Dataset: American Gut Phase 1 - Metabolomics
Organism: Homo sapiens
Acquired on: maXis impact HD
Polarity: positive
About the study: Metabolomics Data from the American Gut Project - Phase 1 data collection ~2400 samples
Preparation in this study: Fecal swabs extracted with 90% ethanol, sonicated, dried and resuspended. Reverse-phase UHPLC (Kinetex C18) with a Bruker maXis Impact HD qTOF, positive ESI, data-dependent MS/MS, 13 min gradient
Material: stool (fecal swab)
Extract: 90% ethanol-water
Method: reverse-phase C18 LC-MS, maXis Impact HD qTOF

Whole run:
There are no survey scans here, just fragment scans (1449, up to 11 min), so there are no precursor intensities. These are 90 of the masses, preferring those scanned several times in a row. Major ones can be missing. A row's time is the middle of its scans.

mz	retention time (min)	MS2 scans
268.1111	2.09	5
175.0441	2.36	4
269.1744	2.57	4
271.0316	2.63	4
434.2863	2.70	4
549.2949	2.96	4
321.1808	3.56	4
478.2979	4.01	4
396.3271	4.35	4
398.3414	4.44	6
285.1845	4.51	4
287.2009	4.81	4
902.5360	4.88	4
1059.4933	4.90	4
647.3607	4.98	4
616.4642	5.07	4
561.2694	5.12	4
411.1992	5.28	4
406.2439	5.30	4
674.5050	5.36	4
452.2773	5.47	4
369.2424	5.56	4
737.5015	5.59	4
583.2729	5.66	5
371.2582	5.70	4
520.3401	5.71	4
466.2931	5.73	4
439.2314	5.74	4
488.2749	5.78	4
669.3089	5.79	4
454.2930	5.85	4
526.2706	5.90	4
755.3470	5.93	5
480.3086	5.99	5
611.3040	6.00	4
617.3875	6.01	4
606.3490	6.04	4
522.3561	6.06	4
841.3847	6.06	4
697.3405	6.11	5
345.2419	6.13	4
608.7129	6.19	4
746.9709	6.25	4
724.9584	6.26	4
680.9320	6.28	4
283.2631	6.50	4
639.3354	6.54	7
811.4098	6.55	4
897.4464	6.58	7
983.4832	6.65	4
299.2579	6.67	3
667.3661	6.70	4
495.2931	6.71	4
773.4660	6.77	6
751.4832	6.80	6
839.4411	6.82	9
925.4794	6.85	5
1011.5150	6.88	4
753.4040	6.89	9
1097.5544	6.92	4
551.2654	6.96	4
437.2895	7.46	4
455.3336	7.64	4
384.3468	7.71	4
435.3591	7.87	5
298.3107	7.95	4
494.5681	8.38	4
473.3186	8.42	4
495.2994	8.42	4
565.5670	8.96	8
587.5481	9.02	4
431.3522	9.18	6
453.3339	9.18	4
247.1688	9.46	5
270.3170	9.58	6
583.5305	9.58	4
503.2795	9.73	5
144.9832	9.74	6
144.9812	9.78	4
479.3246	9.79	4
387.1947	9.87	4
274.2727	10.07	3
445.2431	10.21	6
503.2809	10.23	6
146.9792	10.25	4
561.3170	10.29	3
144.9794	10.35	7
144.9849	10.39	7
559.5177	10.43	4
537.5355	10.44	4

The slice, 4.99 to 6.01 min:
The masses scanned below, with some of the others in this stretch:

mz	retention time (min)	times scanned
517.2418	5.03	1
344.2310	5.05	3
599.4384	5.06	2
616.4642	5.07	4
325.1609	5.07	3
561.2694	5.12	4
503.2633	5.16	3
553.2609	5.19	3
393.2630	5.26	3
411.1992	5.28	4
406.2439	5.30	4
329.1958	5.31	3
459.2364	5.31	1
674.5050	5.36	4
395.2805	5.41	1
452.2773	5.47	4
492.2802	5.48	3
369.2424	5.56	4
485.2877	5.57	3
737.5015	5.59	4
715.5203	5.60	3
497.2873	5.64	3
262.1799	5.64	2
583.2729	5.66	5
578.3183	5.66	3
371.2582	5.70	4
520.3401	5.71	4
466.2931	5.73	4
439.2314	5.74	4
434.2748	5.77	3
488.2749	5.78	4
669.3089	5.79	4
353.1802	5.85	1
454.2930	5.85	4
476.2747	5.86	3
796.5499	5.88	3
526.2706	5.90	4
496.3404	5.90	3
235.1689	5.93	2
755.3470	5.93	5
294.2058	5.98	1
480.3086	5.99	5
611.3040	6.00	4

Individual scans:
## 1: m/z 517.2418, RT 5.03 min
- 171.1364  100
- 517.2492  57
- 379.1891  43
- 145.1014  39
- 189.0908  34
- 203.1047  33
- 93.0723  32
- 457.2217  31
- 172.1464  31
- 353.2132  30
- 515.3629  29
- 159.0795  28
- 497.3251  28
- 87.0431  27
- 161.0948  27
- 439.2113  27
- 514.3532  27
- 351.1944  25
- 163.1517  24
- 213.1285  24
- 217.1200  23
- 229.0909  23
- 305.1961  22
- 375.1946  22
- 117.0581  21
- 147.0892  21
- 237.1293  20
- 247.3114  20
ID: Precursor loses C2H4O2 to 457.2217. Small ions: 145.1014 C11H13+, 87.0431 C4H7O2+. Formula: undetermined. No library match.

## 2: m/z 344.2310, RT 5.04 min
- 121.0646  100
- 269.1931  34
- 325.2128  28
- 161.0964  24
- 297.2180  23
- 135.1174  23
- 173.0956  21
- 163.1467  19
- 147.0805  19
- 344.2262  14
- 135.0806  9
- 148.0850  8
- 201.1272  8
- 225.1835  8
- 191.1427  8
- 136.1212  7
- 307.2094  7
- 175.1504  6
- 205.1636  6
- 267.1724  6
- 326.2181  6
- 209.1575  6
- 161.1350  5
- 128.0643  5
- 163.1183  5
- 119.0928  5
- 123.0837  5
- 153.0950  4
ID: Small ions: 135.1174 C10H15+, 135.0806 C9H11O+. Formula: undetermined. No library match.

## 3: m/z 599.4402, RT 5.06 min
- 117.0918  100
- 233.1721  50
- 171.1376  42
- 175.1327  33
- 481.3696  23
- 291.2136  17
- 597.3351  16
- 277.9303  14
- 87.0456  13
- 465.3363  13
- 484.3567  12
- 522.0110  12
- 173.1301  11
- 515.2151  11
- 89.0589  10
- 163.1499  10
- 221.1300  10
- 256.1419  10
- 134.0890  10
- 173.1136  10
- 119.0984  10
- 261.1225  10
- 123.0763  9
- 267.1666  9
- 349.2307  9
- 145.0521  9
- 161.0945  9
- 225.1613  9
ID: Ion formula C30H63O11+; adduct and structure open. A better scan would help confirm this.

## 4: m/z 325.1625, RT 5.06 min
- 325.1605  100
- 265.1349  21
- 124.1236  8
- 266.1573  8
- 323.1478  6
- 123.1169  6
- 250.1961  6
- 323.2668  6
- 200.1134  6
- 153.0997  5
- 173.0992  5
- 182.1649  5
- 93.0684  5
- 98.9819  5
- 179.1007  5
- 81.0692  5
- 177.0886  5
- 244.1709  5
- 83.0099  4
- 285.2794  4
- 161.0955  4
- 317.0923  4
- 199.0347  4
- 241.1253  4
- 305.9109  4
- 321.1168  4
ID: Tentative composition C15H26NaO6+. A better scan would help confirm this.

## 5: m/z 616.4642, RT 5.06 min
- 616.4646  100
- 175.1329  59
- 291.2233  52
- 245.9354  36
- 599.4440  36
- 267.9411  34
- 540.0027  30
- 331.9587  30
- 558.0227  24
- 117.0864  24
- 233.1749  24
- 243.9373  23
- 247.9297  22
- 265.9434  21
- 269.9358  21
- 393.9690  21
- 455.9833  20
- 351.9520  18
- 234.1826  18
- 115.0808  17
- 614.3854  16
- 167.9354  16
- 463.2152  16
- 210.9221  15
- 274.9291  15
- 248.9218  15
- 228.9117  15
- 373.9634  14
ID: Tentative composition C30H66NO11+. A better scan would help confirm this. Some main peaks are unassigned, so the spectrum may be mixed.

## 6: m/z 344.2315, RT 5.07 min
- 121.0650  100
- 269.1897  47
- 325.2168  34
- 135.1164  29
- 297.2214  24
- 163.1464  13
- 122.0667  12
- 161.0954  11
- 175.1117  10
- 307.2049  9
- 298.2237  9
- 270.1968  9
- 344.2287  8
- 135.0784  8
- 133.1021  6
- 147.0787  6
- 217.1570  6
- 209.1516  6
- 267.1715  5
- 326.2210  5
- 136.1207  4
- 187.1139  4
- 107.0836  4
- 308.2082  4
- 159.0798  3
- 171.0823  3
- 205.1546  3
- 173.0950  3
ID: Small ions: 135.1164 C10H15+, 121.0650 C8H9O+. Formula: undetermined. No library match.

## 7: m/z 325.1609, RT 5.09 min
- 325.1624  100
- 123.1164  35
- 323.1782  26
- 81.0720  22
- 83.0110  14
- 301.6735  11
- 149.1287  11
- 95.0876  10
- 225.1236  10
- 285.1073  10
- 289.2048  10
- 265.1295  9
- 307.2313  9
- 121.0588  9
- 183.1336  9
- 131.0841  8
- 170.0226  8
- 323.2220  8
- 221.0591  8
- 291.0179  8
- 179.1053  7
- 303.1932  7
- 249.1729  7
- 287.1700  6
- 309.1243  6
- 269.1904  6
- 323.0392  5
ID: Tentative composition C15H26NaO6+. A better scan would help confirm this.

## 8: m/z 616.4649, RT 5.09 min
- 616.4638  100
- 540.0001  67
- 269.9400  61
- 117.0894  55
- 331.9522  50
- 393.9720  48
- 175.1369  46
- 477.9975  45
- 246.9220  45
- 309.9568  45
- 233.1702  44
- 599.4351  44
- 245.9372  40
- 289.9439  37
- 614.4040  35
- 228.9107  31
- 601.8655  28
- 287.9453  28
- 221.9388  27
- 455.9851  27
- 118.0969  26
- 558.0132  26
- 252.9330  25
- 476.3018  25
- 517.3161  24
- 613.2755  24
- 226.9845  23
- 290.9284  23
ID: Tentative composition C30H66NO11+. A better scan would help confirm this. Some main peaks are unassigned, so the spectrum may be mixed.

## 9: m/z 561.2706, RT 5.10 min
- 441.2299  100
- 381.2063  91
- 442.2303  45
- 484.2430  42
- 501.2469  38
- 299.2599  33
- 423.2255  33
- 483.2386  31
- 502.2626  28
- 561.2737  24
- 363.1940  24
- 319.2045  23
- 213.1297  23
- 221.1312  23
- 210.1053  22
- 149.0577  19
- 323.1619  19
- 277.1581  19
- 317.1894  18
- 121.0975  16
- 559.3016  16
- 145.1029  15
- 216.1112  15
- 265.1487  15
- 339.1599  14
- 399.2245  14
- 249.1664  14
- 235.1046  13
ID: Tentative composition C31H37N4O6+.
Peak formulas, by exact mass: 121.0975 C4H13N2O2+ | 149.0577 C7H7N3O+• | 221.1312 C17H17+ | 265.1487 C9H21N4O5+ | 277.1581 C20H21O+ | 317.1894 C23H25O+ | 319.2045 C23H27O+ | 363.1940 C24H27O3+ | 381.2063 C25H25N4+ | 441.2299 C27H29N4O2+ | 483.2386 C29H31N4O3+ (loss of C2H6O3) | 484.2430 C26H34N3O6+ (loss of C5H3N) | 501.2469 C29H33N4O4+ (loss of C2H4O2) | 561.2737 C31H37N4O6+ precursor
Possible structures for C31H36N4O6 [M+H]+ (probability): CC(=O)OC1CCC(C(=O)Nc2ccc(-c3nc4ccc(NC(=O)C5CCC(OC(C)=O)CC5)cc4[nH]3)cc2)CC1: 0.20 | none of these: 0.80

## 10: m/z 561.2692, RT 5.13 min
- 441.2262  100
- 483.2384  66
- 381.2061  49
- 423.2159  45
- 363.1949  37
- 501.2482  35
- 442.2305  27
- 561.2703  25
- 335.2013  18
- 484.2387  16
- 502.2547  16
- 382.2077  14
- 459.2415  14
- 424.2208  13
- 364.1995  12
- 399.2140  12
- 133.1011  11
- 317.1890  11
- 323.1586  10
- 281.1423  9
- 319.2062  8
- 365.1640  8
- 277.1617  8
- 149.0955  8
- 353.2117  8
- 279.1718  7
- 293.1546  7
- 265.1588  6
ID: C30H41O10+; most likely C30H40O10 as [M+H]+. No structure assigned.
Peak formulas, by exact mass: 133.1011 C10H13+ | 149.0955 C10H13O+ | 265.1588 C19H21O+ | 293.1546 C20H21O2+ | 317.1890 C23H25O+ | 319.2062 C23H27O+ | 335.2013 C23H27O2+ | 353.2117 C23H29O3+ | 363.1949 C24H27O3+ | 381.2061 C24H29O4+ | 399.2140 C24H31O5+ | 423.2159 C26H31O5+ | 441.2262 C26H33O6+ | 483.2384 C28H35O7+ (loss of C2H6O3) | 501.2482 C28H37O8+ (loss of C2H4O2) | 502.2547 C28H38O8+• | 561.2703 C30H41O10+ precursor
Possible structures for C30H40O10 [M+H]+ (probability): Citreohybridone K, COC(=O)C12C3OC4(C=C(C)C1(C)C(OC(C)=O)C3(C)O)C13CCC(OC(C)=O)C(C)(C)C1C(CC42C)OC3=O: 0.12 | Citreohybridone J, COC(=O)C12C(O)C3(C)OC(C)(C=C4C56CCC(OC(C)=O)C(C)(C)C5C(CC41C)OC6=O)C2(C)C3OC(C)=O: 0.04 | Penisimplicin A, C=C1CC2C3(C)CCC(=O)C(C)(C)C3C(OC(C)=O)C(OC(C)=O)C2(C)C2C(=O)OC(C)(C(=O)OC)C(=O)C12C: 0.03 | none of these: 0.81

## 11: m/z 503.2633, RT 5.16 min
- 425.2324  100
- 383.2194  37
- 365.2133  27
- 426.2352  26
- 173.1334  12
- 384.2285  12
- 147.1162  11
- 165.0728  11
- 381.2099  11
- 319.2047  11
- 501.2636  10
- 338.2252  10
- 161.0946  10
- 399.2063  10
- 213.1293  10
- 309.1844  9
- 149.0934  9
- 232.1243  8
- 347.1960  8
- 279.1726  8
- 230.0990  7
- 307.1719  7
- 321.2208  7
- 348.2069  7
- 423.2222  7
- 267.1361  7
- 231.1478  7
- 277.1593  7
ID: Tentative composition C28H39O8+.
Peak formulas, by exact mass: 147.1162 C11H15+ | 267.1361 C18H19O2+ | 277.1593 C20H21O+ | 279.1726 C20H23O+ | 309.1844 C21H25O2+ | 319.2047 C23H27O+ | 321.2208 C23H29O+ | 338.2252 C23H30O2+• | 383.2194 C24H31O4+ | 384.2285 C24H32O4+• | 425.2324 C26H33O5+ (loss of C2H6O3)

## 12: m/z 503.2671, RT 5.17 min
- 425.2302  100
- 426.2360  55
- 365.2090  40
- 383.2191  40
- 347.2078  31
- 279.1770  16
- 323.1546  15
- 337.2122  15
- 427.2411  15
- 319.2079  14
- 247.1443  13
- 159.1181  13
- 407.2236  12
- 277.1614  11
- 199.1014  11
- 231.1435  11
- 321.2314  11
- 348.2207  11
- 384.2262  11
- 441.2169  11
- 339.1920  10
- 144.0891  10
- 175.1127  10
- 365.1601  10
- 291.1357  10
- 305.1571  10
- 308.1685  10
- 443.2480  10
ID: Tentative composition C28H39O8+. A better scan would help confirm this.

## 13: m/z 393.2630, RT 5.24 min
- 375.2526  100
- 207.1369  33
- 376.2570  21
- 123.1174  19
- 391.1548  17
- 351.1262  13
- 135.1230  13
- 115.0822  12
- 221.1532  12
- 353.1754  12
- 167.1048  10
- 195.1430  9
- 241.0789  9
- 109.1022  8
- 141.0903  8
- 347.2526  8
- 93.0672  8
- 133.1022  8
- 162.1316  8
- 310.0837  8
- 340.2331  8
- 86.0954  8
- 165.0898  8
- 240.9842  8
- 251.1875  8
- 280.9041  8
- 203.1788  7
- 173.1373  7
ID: Ion formula C23H37O5+; adduct and structure open.
Peak formulas, by exact mass: 123.1174 C9H15+ | 141.0903 C8H13O2+ | 165.0898 C10H13O2+ | 203.1788 C15H23+ | 207.1369 C13H19O2+ | 221.1532 C14H21O2+ | 375.2526 C23H35O4+ (loss of H2O)

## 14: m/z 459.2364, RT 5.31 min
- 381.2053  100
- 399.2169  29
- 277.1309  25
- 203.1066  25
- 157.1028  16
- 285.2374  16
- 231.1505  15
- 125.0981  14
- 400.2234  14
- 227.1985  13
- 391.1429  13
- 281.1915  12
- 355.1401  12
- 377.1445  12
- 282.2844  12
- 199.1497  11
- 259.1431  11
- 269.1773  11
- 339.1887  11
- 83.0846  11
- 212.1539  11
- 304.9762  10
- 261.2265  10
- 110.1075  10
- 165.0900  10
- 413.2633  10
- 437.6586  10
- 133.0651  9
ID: Tentative composition C26H35O7+.

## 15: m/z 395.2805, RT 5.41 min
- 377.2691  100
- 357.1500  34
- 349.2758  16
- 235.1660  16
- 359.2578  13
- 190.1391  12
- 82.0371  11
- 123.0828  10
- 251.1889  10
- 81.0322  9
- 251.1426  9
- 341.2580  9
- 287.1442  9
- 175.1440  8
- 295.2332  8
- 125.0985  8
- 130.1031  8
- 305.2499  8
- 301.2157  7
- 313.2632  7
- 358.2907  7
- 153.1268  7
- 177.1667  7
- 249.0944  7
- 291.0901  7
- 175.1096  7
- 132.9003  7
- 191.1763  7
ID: Precursor loses H2O to 377.2691, 2 H2O to 359.2578, CH2O2 to 349.2758. Formula: undetermined. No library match.

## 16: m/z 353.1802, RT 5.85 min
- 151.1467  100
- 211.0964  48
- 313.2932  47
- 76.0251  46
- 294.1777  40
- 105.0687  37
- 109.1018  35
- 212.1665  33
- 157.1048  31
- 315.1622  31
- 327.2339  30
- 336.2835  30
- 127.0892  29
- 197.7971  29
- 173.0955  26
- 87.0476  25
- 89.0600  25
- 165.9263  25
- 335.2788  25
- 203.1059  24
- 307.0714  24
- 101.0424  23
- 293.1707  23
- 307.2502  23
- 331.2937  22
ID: Small ions: 109.1018 C8H13+, 89.0600 C4H9O2+. Possible markers: 89.0600 (polyethylene glycol unit). Formula: undetermined. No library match.

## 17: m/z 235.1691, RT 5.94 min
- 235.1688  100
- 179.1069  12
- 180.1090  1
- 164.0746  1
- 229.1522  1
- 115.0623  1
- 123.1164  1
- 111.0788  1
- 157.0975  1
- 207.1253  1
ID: Ion formula C15H23O2+; adduct and structure open.
Peak formulas, by exact mass: 123.1164 C9H15+ | 179.1069 C11H15O2+ (loss of C4H8) | 235.1688 C15H23O2+ precursor

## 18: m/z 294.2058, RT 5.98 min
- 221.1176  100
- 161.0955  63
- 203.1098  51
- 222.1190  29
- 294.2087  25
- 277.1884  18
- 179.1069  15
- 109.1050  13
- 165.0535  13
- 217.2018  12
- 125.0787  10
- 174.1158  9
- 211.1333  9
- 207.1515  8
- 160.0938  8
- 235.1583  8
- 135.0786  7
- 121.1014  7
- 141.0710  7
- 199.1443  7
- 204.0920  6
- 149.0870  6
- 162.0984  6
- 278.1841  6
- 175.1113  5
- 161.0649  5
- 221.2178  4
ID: Ion formula C17H28NO3+; adduct and structure open.
Peak formulas, by exact mass: 121.1014 C9H13+ | 161.0955 C11H13O+ | 165.0535 C9H9O3+ | 175.1113 C12H15O+ | 179.1069 C11H15O2+ | 211.1333 C12H19O3+ (loss of C5H9N) | 221.1176 C13H17O3+ (loss of C4H11N) | 294.2087 C17H28NO3+ precursor

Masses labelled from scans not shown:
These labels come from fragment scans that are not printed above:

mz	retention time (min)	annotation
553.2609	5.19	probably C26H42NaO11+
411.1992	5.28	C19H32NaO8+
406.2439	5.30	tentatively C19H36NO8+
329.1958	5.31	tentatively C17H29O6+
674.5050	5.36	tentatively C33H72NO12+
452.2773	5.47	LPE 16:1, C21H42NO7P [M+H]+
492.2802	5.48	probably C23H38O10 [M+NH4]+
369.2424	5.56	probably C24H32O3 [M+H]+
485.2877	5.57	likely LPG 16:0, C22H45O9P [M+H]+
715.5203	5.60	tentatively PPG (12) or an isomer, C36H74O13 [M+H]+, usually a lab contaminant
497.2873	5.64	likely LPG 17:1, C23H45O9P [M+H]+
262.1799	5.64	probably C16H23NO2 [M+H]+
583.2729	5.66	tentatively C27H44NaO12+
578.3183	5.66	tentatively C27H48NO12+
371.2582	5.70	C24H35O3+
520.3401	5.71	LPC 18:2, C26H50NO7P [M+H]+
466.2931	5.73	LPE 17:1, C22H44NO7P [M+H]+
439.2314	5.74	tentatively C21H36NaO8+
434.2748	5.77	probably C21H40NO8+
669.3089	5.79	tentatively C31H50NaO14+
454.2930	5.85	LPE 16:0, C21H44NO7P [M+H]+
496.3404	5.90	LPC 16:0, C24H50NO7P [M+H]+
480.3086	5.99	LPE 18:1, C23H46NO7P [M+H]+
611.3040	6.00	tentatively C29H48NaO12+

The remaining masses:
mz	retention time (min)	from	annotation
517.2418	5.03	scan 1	unassigned
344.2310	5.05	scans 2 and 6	unassigned
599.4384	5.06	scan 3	probably C30H63O11+
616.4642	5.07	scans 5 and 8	tentatively C30H66NO11+ (the spectrum may be mixed)
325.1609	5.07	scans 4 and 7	tentatively C15H26NaO6+
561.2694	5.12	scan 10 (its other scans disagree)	probably C30H40O10 [M+H]+
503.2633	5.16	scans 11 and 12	tentatively C28H39O8+
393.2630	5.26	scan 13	C23H37O5+
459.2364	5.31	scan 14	tentatively C26H35O7+
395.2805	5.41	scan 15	unassigned
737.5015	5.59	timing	probably [M+Na]+ of the molecule that gives 715.5203 (tentatively PPG (12) or an isomer), usually a lab contaminant
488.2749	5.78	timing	probably [M+Na]+ of the molecule that gives 466.2931 (LPE 17:1)
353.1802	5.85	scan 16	unassigned
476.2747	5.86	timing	probably [M+Na]+ of the molecule that gives 454.2930 (LPE 16:0)
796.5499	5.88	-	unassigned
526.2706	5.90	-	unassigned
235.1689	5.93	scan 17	C15H23O2+
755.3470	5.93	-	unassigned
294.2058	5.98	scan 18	C17H28NO3+

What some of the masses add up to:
- At 5.60 min, 2 masses probably come from one molecule, tentatively PPG (12) or an isomer (C36H74O13), usually a lab contaminant: 715.5203 [M+H]+ and 737.5015 [M+Na]+.
- At 5.73 min, 2 masses probably come from one molecule, LPE 17:1 (C22H44NO7P): 466.2931 [M+H]+ and 488.2749 [M+Na]+.
- At 5.85 min, 2 masses probably come from one molecule, LPE 16:0 (C21H44NO7P): 454.2930 [M+H]+ and 476.2747 [M+Na]+.